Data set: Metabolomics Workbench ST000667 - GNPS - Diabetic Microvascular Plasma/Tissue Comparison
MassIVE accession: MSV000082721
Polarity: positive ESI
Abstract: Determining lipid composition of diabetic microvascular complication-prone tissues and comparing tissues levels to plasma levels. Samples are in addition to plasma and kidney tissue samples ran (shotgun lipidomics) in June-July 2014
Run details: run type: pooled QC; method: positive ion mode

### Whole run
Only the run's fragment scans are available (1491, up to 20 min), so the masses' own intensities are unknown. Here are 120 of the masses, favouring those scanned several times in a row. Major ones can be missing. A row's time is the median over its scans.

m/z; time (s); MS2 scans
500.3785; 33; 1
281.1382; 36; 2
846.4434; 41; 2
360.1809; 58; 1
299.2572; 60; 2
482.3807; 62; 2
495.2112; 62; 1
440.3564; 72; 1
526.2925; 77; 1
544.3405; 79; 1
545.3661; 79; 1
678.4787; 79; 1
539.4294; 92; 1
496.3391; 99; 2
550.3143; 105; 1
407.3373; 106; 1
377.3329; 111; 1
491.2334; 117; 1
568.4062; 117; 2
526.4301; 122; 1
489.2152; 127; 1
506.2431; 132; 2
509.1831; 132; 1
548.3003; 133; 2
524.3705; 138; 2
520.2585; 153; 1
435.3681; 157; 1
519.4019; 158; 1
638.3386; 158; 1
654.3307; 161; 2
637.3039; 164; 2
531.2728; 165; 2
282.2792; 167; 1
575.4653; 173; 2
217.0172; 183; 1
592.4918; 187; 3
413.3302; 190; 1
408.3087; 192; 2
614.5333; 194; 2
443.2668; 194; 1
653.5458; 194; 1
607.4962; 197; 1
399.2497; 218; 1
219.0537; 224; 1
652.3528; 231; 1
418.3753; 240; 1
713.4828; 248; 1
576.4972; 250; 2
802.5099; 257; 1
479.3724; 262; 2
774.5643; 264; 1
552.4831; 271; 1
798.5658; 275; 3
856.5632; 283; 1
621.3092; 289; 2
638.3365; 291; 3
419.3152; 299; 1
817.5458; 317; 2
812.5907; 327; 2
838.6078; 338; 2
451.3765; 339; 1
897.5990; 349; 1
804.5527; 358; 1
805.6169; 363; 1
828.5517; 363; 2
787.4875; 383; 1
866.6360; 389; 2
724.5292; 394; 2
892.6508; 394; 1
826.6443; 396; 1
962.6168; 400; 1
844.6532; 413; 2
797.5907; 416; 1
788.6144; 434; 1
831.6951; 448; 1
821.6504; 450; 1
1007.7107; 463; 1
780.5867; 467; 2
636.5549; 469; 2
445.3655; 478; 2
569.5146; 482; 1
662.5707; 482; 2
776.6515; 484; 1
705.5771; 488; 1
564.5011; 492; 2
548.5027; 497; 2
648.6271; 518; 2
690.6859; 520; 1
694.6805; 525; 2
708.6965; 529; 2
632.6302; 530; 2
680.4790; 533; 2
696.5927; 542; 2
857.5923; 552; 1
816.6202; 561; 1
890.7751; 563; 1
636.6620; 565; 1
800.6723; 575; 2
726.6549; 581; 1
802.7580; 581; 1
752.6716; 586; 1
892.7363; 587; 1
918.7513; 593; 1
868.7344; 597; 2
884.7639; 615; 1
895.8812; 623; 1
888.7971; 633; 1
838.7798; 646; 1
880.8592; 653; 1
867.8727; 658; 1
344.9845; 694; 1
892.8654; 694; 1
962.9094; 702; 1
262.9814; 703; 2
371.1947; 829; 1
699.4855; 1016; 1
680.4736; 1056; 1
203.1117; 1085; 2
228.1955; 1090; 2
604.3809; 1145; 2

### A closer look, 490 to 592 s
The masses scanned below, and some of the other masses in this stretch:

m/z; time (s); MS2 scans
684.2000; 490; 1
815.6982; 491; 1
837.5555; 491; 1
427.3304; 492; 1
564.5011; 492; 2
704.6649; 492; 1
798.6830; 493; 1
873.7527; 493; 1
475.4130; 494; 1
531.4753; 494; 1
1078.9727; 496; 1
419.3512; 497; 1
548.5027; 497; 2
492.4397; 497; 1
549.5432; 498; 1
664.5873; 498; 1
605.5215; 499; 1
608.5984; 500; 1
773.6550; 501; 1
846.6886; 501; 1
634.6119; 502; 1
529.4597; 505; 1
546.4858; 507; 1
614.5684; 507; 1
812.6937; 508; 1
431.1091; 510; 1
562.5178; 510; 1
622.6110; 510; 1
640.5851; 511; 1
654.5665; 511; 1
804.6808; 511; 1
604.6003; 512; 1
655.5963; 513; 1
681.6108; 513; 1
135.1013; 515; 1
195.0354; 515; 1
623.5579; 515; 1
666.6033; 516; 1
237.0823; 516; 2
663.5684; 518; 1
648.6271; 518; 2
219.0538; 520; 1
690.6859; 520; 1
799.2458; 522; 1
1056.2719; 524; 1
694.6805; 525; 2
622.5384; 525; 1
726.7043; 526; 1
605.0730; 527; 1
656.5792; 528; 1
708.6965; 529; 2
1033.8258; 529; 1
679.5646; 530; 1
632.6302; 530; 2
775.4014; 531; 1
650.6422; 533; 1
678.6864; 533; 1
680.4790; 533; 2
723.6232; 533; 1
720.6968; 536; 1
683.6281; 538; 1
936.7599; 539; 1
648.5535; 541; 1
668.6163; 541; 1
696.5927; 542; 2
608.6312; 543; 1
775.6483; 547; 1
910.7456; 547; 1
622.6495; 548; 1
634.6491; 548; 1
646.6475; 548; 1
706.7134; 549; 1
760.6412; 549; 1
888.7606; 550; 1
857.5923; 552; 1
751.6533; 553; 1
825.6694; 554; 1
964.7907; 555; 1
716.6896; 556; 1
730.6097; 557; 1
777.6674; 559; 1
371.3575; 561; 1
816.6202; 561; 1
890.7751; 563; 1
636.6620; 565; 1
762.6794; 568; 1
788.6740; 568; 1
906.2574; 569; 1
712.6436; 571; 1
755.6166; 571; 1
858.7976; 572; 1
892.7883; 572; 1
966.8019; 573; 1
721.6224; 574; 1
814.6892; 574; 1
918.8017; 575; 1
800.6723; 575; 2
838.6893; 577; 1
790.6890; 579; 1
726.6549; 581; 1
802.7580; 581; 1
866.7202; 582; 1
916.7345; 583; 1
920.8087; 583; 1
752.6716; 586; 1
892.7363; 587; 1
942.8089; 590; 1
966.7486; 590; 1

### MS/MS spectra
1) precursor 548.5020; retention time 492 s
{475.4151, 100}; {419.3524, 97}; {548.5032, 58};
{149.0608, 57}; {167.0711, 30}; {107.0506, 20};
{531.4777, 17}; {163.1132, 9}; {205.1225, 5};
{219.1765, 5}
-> Ion formula C35H66NO3+; adduct and structure open. Likely class: Fatty Acyls.
Fragment ions: 107.0506 C7H7O+ | 149.0608 C9H9O2+ | 163.1132 C11H15O+ | 167.0711 C9H11O3+ | 205.1225 C13H17O2+ | 219.1765 C15H23O+ | 419.3524 C27H47O3+ | 475.4151 C31H55O3+ (C4H11N lost) | 531.4777 C35H63O3+ (NH3 lost) | 548.5032 precursor

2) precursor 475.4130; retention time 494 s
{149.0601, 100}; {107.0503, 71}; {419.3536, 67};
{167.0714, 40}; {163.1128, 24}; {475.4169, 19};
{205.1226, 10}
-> Tentatively octadecyl 3-(3-tert-butyl-4-hydroxyphenyl)propanoate, CCCCCCCCCCCCCCCCCCOC(=O)CCc1ccc(O)c(C(C)(C)C)c1 or a related isomer (C31H54O3, [M+H]+). Likely class: Fatty Acyls.
Fragment ions: 107.0503 C7H7O+ | 149.0601 C9H9O2+ | 163.1128 C11H15O+ | 167.0714 C9H11O3+ | 205.1226 C13H17O2+ | 419.3536 C27H47O3+ (C4H8 lost) | 475.4169 precursor

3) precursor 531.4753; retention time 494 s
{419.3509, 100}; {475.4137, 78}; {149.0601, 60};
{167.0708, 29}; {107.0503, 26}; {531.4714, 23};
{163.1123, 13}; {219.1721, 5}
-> Likely Irganox 1076, CCCCCCCCCCCCCCCCCCOC(=O)CCc1cc(C(C)(C)C)c(O)c(C(C)(C)C)c1 or a close isomer (C35H62O3, [M+H]+). Likely class: Fatty Acyls.
Fragment ions: 107.0503 C7H7O+ | 149.0601 C9H9O2+ | 163.1123 C11H15O+ | 167.0708 C9H11O3+ | 419.3509 C27H47O3+ | 475.4137 C31H55O3+ (C4H8 lost)

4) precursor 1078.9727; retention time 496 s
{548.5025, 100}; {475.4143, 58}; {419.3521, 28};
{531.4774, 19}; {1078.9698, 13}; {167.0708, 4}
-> Appears at about the same time as scan 3, and the two masses fit one molecule, C35H62O3, as [M+H]+ there and [2M+NH4]+ here. That would make the ion C70H128NO6+.

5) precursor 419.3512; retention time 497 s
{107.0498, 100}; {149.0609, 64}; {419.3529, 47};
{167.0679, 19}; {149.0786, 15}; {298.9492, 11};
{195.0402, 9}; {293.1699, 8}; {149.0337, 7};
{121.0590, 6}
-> Tentatively octadecyl 3-(4-hydroxyphenyl)propanoate, CCCCCCCCCCCCCCCCCCOC(=O)CCc1ccc(O)cc1 or a related isomer (C27H46O3, [M+H]+). A better scan would help confirm this.
Fragment ions: 107.0498 C7H7O+ | 149.0609 C9H9O2+ | 419.3529 precursor

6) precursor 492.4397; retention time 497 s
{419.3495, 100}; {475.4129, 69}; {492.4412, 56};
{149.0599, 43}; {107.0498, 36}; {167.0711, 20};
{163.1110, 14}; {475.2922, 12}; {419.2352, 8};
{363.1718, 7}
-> Elutes with scan 2, and the two masses fit one molecule, C31H54O3, as [M+H]+ there and [M+NH4]+ here. The ion is then C31H58NO3+.
Fragment ions: 107.0498 C7H7O+ | 149.0599 C9H9O2+ | 163.1110 C11H15O+ | 167.0711 C9H11O3+ | 475.4129 C31H55O3+ (NH3 lost) | 492.4412 precursor

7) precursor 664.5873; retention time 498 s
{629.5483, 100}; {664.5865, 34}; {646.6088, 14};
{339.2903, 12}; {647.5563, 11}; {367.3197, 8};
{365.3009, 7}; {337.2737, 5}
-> Tentative composition C41H78NO5+.
Fragment ions: 337.2737 C21H37O3+ | 339.2903 C21H39O3+ | 367.3197 C23H43O3+ | 629.5483 C41H73O4+ (H2O + NH3 lost) | 664.5865 precursor

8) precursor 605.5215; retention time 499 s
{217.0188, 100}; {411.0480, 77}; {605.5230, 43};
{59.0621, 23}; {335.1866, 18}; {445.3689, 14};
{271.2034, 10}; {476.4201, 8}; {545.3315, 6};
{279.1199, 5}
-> Tentative composition C37H69N2O4+. Another ion of the same compound would help confirm this.

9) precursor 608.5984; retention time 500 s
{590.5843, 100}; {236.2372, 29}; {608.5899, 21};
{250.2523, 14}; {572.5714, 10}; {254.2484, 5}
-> A weak lead: Cer 39:1;O2, C39H77NO3, [M+H]+.
Fragment ions: 236.2372 C16H30N+ | 250.2523 C17H32N+ | 254.2484 C16H32NO+ | 590.5843 C39H76NO2+ (H2O lost)

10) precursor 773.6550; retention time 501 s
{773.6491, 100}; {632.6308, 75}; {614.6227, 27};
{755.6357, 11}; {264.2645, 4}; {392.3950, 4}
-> A weak lead: PE-Cer 42:1;O2, C44H89N2O6P, [M+H]+.
Fragment ions: 614.6227 C42H80NO+ | 773.6491 precursor

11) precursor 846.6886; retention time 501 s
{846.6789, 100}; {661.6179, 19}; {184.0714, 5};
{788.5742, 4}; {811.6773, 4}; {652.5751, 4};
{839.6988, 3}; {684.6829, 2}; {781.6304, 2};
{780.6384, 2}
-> A weak lead: PC 40:1, C48H94NO8P, [M+H]+. What was isolated is the M+2 isotope of that ion.

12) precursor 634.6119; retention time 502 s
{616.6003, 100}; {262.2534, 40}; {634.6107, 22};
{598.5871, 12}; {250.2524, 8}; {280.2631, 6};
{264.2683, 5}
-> Likely formula C41H79NO3 ([M+H]+, ion C41H80NO3+).
Fragment ions: 250.2524 C17H32N+ | 262.2534 C18H32N+ | 264.2683 C18H34N+ | 280.2631 C18H34NO+ | 616.6003 C41H78NO2+ (H2O lost) | 634.6107 precursor

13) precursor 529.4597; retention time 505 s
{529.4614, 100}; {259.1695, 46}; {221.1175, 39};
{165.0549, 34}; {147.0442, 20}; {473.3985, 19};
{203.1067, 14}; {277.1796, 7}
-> Tentatively CCCCCCCCCCCCCCCCCCOC(=O)C=Cc1cc(C(C)(C)C)c(O)c(C(C)(C)C)c1 or a related isomer (C35H60O3, [M+H]+). Likely class: Fatty Acyls.
Fragment ions: 147.0442 C9H7O2+ | 165.0549 C9H9O3+ | 203.1067 C13H15O2+ | 221.1175 C13H17O3+ | 259.1695 C17H23O2+ | 277.1796 C17H25O3+ | 473.3985 C31H53O3+ (C4H8 lost) | 529.4614 precursor

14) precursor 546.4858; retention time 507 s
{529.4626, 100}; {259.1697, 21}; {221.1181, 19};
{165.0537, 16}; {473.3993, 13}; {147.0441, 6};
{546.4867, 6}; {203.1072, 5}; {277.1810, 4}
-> Elutes with scan 13, and together they fit one molecule, C35H60O3, as [M+H]+ there and [M+NH4]+ here. Tentatively CCCCCCCCCCCCCCCCCCOC(=O)C=Cc1cc(C(C)(C)C)c(O)c(C(C)(C)C)c1 or a related isomer (C35H60O3, [M+NH4]+).
Fragment ions: 147.0441 C9H7O2+ | 203.1072 C13H15O2+ | 221.1181 C13H17O3+ | 259.1697 C17H23O2+ | 277.1810 C17H25O3+ | 473.3993 C31H53O3+ (C4H11N lost) | 529.4626 C35H61O3+ (NH3 lost) | 546.4867 precursor

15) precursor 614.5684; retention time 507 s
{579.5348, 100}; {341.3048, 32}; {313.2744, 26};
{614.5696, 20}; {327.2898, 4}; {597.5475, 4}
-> DG 16:0_18:0, C37H72O5, [M+NH4]+; diacylglycerol by its class-specific fragments.
Fragment ions: 313.2744 C19H37O3+ | 327.2898 C20H39O3+ | 341.3048 C21H41O3+ | 579.5348 C37H71O4+ (H2O + NH3 lost) | 597.5475 C37H73O5+ (NH3 lost) | 614.5696 precursor

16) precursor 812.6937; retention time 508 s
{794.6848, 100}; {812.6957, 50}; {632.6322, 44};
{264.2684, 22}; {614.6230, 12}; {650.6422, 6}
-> Likely formula C48H93NO8 ([M+H]+, ion C48H94NO8+). Likely class: Sphingolipids.
Fragment ions: 264.2684 C18H34N+ | 614.6230 C42H80NO+ | 632.6322 C42H82NO2+ | 650.6422 C42H84NO3+ | 794.6848 C48H92NO7+ (H2O lost) | 812.6957 precursor

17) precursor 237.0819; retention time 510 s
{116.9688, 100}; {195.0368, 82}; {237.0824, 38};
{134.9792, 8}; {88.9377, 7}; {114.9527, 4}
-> Reads as inorganic or metal-containing ion.

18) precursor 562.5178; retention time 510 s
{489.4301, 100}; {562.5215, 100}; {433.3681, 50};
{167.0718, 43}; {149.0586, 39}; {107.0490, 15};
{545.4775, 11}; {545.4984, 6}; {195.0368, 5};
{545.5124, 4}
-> Likely formula C36H64O3 ([M+NH4]+, ion C36H68NO3+). Likely class: Fatty Acyls.
Chance of each structure for C36H64O3 [M+NH4]+: nonadecyl 3-(3,5-ditert-butyl-4-hydroxyphenyl)propanoate, CCCCCCCCCCCCCCCCCCCOC(=O)CCc1cc(C(C)(C)C)c(O)c(C(C)(C)C)c1 (in silico): 15% | not listed: 85%
Fragment ions: 107.0490 C7H7O+ | 167.0718 C9H11O3+ | 433.3681 C28H49O3+ | 489.4301 C32H57O3+ (C4H11N lost) | 562.5215 precursor

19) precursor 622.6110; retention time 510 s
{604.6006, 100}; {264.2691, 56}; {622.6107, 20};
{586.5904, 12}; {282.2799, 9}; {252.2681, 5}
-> Level 3: Cer 18:1;O2/22:0 | C40H79NO3 | [M+H]+.
Fragment ions: 252.2681 C17H34N+ | 264.2691 C18H34N+ | 282.2799 C18H36NO+ | 586.5904 C40H76NO+ (2 H2O lost) | 604.6006 C40H78NO2+ (H2O lost) | 622.6107 precursor

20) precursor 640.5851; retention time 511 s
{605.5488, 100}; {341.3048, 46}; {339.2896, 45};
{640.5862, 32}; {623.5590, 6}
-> diacylglycerol; DG 18:0_18:1; C39H74O5; [M+NH4]+.
Fragment ions: 339.2896 C21H39O3+ | 341.3048 C21H41O3+ | 605.5488 C39H73O4+ (H2O + NH3 lost) | 623.5590 C39H75O5+ (NH3 lost) | 640.5862 precursor

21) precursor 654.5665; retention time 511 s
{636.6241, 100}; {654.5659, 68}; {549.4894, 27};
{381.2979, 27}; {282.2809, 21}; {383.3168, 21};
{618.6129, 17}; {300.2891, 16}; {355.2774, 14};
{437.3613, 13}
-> Ion formula C39H76NO6+; adduct and structure open. A better scan would help confirm this.

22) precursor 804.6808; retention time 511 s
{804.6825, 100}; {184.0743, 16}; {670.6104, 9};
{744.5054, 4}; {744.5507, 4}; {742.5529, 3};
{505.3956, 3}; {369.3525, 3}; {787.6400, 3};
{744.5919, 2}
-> [M+H]+ of PC O-38:0, C46H94NO7P (rule-based lipid annotation).
Fragment ions: 184.0743 C5H15NO4P+ | 369.3525 C27H45+ | 804.6825 precursor

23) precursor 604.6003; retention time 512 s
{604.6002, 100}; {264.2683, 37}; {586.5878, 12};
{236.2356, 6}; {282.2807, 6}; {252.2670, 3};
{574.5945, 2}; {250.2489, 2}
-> Appears at about the same time as scan 19, and the two masses fit one molecule, C40H79NO3, as [M+H]+ there and [M+H-H2O]+ here. So this ion is probably C40H78NO2+.
Fragment ions: 264.2683 C18H34N+ | 282.2807 C18H36NO+ | 574.5945 C39H76NO+ (CH2O lost) | 604.6002 precursor

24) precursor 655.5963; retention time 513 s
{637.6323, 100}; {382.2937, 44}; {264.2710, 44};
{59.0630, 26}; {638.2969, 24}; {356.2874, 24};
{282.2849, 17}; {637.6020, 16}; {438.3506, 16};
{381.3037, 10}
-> Tentative composition C39H79N2O5+. A better scan would help confirm this.

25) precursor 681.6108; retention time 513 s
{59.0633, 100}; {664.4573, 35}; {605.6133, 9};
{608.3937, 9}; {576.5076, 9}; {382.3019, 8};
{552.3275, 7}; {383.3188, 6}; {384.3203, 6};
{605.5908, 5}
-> Tentative composition C41H81N2O5+. A better scan would help confirm this.

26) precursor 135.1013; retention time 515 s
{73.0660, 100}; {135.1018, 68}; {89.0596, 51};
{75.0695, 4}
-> Tentatively 2-(2-Ethoxyethoxy)ethanol, CCOCCOCCO (C6H14O3, [M+H]+). Likely class: Organooxygen compounds.
Chance of each structure for C6H14O3 [M+H]+: 2-(2-Ethoxyethoxy)ethanol, CCOCCOCCO: 56% | not listed: 44%
Fragment ions: 73.0660 C4H9O+ (C2H6O2 lost) | 89.0596 C4H9O2+ (C2H6O lost) | 135.1018 precursor

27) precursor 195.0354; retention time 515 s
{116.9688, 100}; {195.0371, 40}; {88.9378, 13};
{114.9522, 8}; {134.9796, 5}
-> Reads as inorganic or metal-containing ion.

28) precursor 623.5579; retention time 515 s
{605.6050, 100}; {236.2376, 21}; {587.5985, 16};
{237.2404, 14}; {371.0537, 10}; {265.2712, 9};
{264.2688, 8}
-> Elutes with scan 20, and the two masses fit one molecule, C39H74O5, as [M+NH4]+ there and [M+H]+ here. That would make the ion C39H75O5+.

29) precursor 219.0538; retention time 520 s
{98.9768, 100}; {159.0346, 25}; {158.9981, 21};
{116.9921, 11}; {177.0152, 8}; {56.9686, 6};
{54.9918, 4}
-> Reads as metal adduct ion.

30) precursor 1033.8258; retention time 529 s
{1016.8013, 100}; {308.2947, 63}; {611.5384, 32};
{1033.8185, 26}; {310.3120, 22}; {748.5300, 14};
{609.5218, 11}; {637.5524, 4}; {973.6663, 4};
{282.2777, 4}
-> Tentative composition C61H114N2O8P+.
Chance of each structure for C61H110NO8P [M+NH4]+: CCC=CCC=CCC=CCC=CCC=CCCCCCCCCCCCCCCCCCCCCCC(=O)OCC(O)COP(=O)(O)OCCNC(=O)CCCCCCCCCC=CCCCCCC: 14% | CCCCC=CCCCCCCCCCCCCOCC(COP(=O)(O)OCCNC(=O)CCCCCCCCCC=CCCCCCC)OC(=O)CCCC=CCC=CCC=CCC=CCCCCC: 12% | not listed: 74%
Fragment ions: 282.2777 C18H36NO+ | 308.2947 C20H38NO+ | 310.3120 C20H40NO+ | 748.5300 C43H75NO7P+ | 1016.8013 C61H111NO8P+ (NH3 lost)

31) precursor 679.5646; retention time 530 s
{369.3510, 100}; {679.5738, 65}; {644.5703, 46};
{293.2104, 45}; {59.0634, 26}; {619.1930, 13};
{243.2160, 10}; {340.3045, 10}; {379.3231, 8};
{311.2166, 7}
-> Tentative composition C45H75O4+. Likely class: Steroids and steroid derivatives. A better scan would help confirm this.
Fragment ions: 293.2104 C18H29O3+ | 369.3510 C27H45+ | 379.3231 C24H43O3+ | 679.5738 precursor

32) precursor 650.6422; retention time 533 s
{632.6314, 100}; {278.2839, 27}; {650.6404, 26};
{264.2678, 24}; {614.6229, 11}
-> A weak lead: Cer 42:1;O2, C42H83NO3, [M+H]+.
Fragment ions: 264.2678 C18H34N+ | 278.2839 C19H36N+ | 614.6229 C42H80NO+ (2 H2O lost) | 632.6314 C42H82NO2+ (H2O lost) | 650.6404 precursor

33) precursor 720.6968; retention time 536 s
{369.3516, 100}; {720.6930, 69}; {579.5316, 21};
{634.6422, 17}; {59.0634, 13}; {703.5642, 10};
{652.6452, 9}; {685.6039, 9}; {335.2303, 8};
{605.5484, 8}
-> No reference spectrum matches. Tentative formulas, best first: C50H90NO+, score 0.17.

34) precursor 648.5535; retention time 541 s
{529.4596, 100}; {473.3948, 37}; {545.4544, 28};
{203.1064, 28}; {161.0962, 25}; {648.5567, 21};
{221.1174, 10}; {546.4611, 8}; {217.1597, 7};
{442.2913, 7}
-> Tentative composition C40H74NO5+.
Fragment ions: 161.0962 C11H13O+ | 203.1064 C13H15O2+ | 217.1597 C15H21O+ | 221.1174 C13H17O3+ | 529.4596 C35H61O3+ | 545.4544 C35H61O4+ | 648.5567 precursor

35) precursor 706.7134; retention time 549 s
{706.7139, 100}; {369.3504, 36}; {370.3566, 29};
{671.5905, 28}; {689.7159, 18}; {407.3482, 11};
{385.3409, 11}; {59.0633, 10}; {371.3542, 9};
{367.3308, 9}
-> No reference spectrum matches. No formula scored well.

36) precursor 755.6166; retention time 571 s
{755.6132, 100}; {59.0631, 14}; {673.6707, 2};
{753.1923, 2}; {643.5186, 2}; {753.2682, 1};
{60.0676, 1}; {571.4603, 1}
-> Ion formula C46H84NaO6+; adduct and structure open. Another ion of the same compound would help confirm this.

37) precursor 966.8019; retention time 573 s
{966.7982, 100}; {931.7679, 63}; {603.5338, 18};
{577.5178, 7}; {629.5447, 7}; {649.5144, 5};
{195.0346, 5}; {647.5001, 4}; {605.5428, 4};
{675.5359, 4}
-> Tentative composition C61H106NO7+. What was isolated is the M+2 isotope of that ion.

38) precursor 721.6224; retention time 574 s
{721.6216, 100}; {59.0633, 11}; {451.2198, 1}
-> Ion formula C47H81N2O3+; adduct and structure open. Another ion of the same compound would help confirm this.

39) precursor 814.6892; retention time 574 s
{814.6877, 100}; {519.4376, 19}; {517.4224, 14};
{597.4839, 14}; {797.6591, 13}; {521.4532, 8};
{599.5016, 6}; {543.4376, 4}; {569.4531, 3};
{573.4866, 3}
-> Ion formula C51H92NO6+; adduct and structure open. A better scan would help confirm this.

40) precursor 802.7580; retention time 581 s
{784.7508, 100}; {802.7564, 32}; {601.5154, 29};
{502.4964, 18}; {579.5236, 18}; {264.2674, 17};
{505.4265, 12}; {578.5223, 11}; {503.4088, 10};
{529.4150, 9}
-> Likely formula C52H99NO4 ([M+H]+, ion C52H100NO4+). A better scan would help confirm this.
Chance of each structure for C52H99NO4 [M+H]+: CCCCCCCCC=CCCCCCCCC(=O)OCC(NC(=O)CCCCCCCCCCCCCCC)C(O)C=CCCCCCCCCCCCCC: 33% | CCCCCCCCC=CCCCCCCCC(=O)NC(COC(=O)CCCCCCCCCCCCCCC)C(O)C=CCCCCCCCCCCCCC: 10% | not listed: 57%
Fragment ions: 264.2674 C18H34N+ | 502.4964 C34H64NO+ | 505.4265 C32H57O4+ | 784.7508 C52H98NO3+ (H2O lost)

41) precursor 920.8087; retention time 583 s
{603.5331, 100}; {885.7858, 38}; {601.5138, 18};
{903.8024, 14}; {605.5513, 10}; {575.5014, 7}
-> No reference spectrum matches. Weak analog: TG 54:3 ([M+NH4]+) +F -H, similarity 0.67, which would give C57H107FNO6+. No formula scored well.

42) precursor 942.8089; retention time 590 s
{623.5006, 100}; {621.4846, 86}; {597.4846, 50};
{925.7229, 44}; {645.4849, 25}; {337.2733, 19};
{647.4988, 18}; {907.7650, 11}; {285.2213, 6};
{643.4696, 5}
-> Ion formula C57H109NNaO7+; adduct and structure open. Another ion of the same compound would help confirm this.

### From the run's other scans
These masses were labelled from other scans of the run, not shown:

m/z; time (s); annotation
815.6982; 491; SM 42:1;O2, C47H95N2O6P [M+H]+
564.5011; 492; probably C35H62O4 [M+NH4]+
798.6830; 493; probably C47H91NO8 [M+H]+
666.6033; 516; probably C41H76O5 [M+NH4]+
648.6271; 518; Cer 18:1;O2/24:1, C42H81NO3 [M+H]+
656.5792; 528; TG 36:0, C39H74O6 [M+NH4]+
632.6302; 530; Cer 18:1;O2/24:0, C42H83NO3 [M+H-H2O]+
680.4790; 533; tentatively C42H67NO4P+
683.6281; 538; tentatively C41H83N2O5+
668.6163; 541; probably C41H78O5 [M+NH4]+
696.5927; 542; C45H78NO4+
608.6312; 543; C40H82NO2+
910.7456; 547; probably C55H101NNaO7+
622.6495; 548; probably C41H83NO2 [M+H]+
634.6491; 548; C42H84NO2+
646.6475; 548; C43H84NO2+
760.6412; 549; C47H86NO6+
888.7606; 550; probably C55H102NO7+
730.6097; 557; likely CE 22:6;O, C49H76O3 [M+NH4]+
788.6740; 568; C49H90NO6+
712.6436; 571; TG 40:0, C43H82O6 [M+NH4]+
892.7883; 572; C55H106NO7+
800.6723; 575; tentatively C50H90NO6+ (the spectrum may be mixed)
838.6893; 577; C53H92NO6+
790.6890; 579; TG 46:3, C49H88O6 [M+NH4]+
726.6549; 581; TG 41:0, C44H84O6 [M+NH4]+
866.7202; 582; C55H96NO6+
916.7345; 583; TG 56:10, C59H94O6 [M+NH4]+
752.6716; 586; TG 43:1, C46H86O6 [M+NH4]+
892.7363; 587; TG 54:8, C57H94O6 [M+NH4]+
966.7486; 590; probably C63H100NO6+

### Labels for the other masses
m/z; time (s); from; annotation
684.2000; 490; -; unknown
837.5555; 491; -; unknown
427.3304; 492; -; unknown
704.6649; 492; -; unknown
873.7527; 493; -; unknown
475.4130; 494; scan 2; tentatively octadecyl 3-(3-tert-butyl-4-hydroxyphenyl)propanoate or an isomer, C31H54O3 [M+H]+, usually a lab contaminant
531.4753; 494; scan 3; likely Irganox 1076 or an isomer, C35H62O3 [M+H]+, usually a lab contaminant
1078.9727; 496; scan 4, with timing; probably [2M+NH4]+ of the molecule that gives 531.4753 (likely Irganox 1076 or an isomer), usually a lab contaminant
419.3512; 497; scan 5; tentatively octadecyl 3-(4-hydroxyphenyl)propanoate or an isomer, C27H46O3 [M+H]+, usually a lab contaminant
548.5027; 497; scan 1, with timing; probably [M+NH4]+ of the molecule that gives 531.4753 (likely Irganox 1076 or an isomer), usually a lab contaminant
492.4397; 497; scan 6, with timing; probably [M+NH4]+ of the molecule that gives 475.4130 (C31H54O3), usually a lab contaminant
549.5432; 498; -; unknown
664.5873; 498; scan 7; tentatively C41H78NO5+
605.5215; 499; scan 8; tentatively C37H69N2O4+
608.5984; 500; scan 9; tentatively Cer 39:1;O2, C39H77NO3 [M+H]+
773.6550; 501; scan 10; tentatively PE-Cer 42:1;O2, C44H89N2O6P [M+H]+
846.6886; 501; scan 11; perhaps an isotope peak of C48H95NO8P+
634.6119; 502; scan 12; probably C41H79NO3 [M+H]+
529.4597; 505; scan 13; tentatively CCCCCCCCCCCCCCCCCCOC(=O)C=Cc1cc(C(C)(C)C)c(O)c(C(C)(C)C)c1 or an isomer, C35H60O3 [M+H]+, usually a lab contaminant
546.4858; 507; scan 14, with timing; probably [M+NH4]+ of the molecule that gives 529.4597 (C35H60O3), usually a lab contaminant
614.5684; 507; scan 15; DG 16:0_18:0, C37H72O5 [M+NH4]+
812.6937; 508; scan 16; probably C48H93NO8 [M+H]+
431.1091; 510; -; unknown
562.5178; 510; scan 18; probably C36H64O3 [M+NH4]+
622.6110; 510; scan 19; Cer 18:1;O2/22:0, C40H79NO3 [M+H]+
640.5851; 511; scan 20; DG 18:0_18:1, C39H74O5 [M+NH4]+
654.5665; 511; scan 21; probably C39H76NO6+
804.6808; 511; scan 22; PC O-38:0, C46H94NO7P [M+H]+
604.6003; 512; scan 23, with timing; probably [M+H-H2O]+ of the molecule that gives 622.6110 (Cer 18:1;O2/22:0)
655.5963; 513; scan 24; tentatively C39H79N2O5+
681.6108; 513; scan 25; tentatively C41H81N2O5+
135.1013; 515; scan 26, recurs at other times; tentatively 2-(2-Ethoxyethoxy)ethanol, C6H14O3 [M+H]+, usually a lab contaminant (perhaps background, or a peak's tail)
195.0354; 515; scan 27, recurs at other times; probably an inorganic or metal-containing ion (perhaps background, or a peak's tail)
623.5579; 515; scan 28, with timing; probably [M+H]+ of the molecule that gives 640.5851 (DG 18:0_18:1)
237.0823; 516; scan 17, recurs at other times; probably an inorganic or metal-containing ion (perhaps background, or a peak's tail)
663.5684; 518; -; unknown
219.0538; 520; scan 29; probably a metal adduct ion
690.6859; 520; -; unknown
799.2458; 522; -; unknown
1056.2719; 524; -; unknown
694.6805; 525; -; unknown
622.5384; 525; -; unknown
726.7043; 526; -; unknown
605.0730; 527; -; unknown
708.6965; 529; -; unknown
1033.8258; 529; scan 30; tentatively C61H114N2O8P+
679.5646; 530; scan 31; tentatively C45H75O4+
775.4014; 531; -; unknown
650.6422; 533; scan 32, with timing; probably [M+H]+ of the molecule that gives 632.6302 (Cer 18:1;O2/24:0)
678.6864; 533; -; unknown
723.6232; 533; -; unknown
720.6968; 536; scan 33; unknown
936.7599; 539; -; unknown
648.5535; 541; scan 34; tentatively C40H74NO5+
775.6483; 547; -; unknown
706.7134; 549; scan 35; unknown
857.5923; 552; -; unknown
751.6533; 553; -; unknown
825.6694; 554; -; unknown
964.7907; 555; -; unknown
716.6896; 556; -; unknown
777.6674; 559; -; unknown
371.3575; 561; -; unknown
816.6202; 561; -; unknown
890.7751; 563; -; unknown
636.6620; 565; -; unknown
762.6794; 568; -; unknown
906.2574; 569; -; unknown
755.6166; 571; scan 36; probably C46H84NaO6+
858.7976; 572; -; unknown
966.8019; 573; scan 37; perhaps an isotope peak of C61H106NO7+
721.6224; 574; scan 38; probably C47H81N2O3+
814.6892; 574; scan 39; probably C51H92NO6+
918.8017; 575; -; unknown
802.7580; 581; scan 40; probably C52H99NO4 [M+H]+
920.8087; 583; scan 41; unknown
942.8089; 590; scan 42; probably C57H109NNaO7+

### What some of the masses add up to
- At 494 s, 2 masses probably come from one molecule, tentatively octadecyl 3-(3-tert-butyl-4-hydroxyphenyl)propanoate or an isomer (C31H54O3), usually a lab contaminant: 475.4130 [M+H]+ and 492.4397 [M+NH4]+.
- At 494 s, 3 masses probably come from one molecule, likely Irganox 1076 or an isomer (C35H62O3), usually a lab contaminant: 531.4753 [M+H]+, 548.5027 [M+NH4]+ and 1078.9727 [2M+NH4]+.
- At 505 s, 2 masses probably come from one molecule, tentatively CCCCCCCCCCCCCCCCCCOC(=O)C=Cc1cc(C(C)(C)C)c(O)c(C(C)(C)C)c1 or an isomer (C35H60O3), usually a lab contaminant: 529.4597 [M+H]+ and 546.4858 [M+NH4]+.
- At 510 s, 2 masses probably come from one molecule, Cer 18:1;O2/22:0 (C40H79NO3): 622.6110 [M+H]+ and 604.6003 [M+H-H2O]+.
- At 511 s, 2 masses probably come from one molecule, DG 18:0_18:1 (C39H74O5): 640.5851 [M+NH4]+ and 623.5579 [M+H]+.
- At 530 s, 2 masses probably come from one molecule, Cer 18:1;O2/24:0 (C42H83NO3): 632.6302 [M+H-H2O]+ and 650.6422 [M+H]+.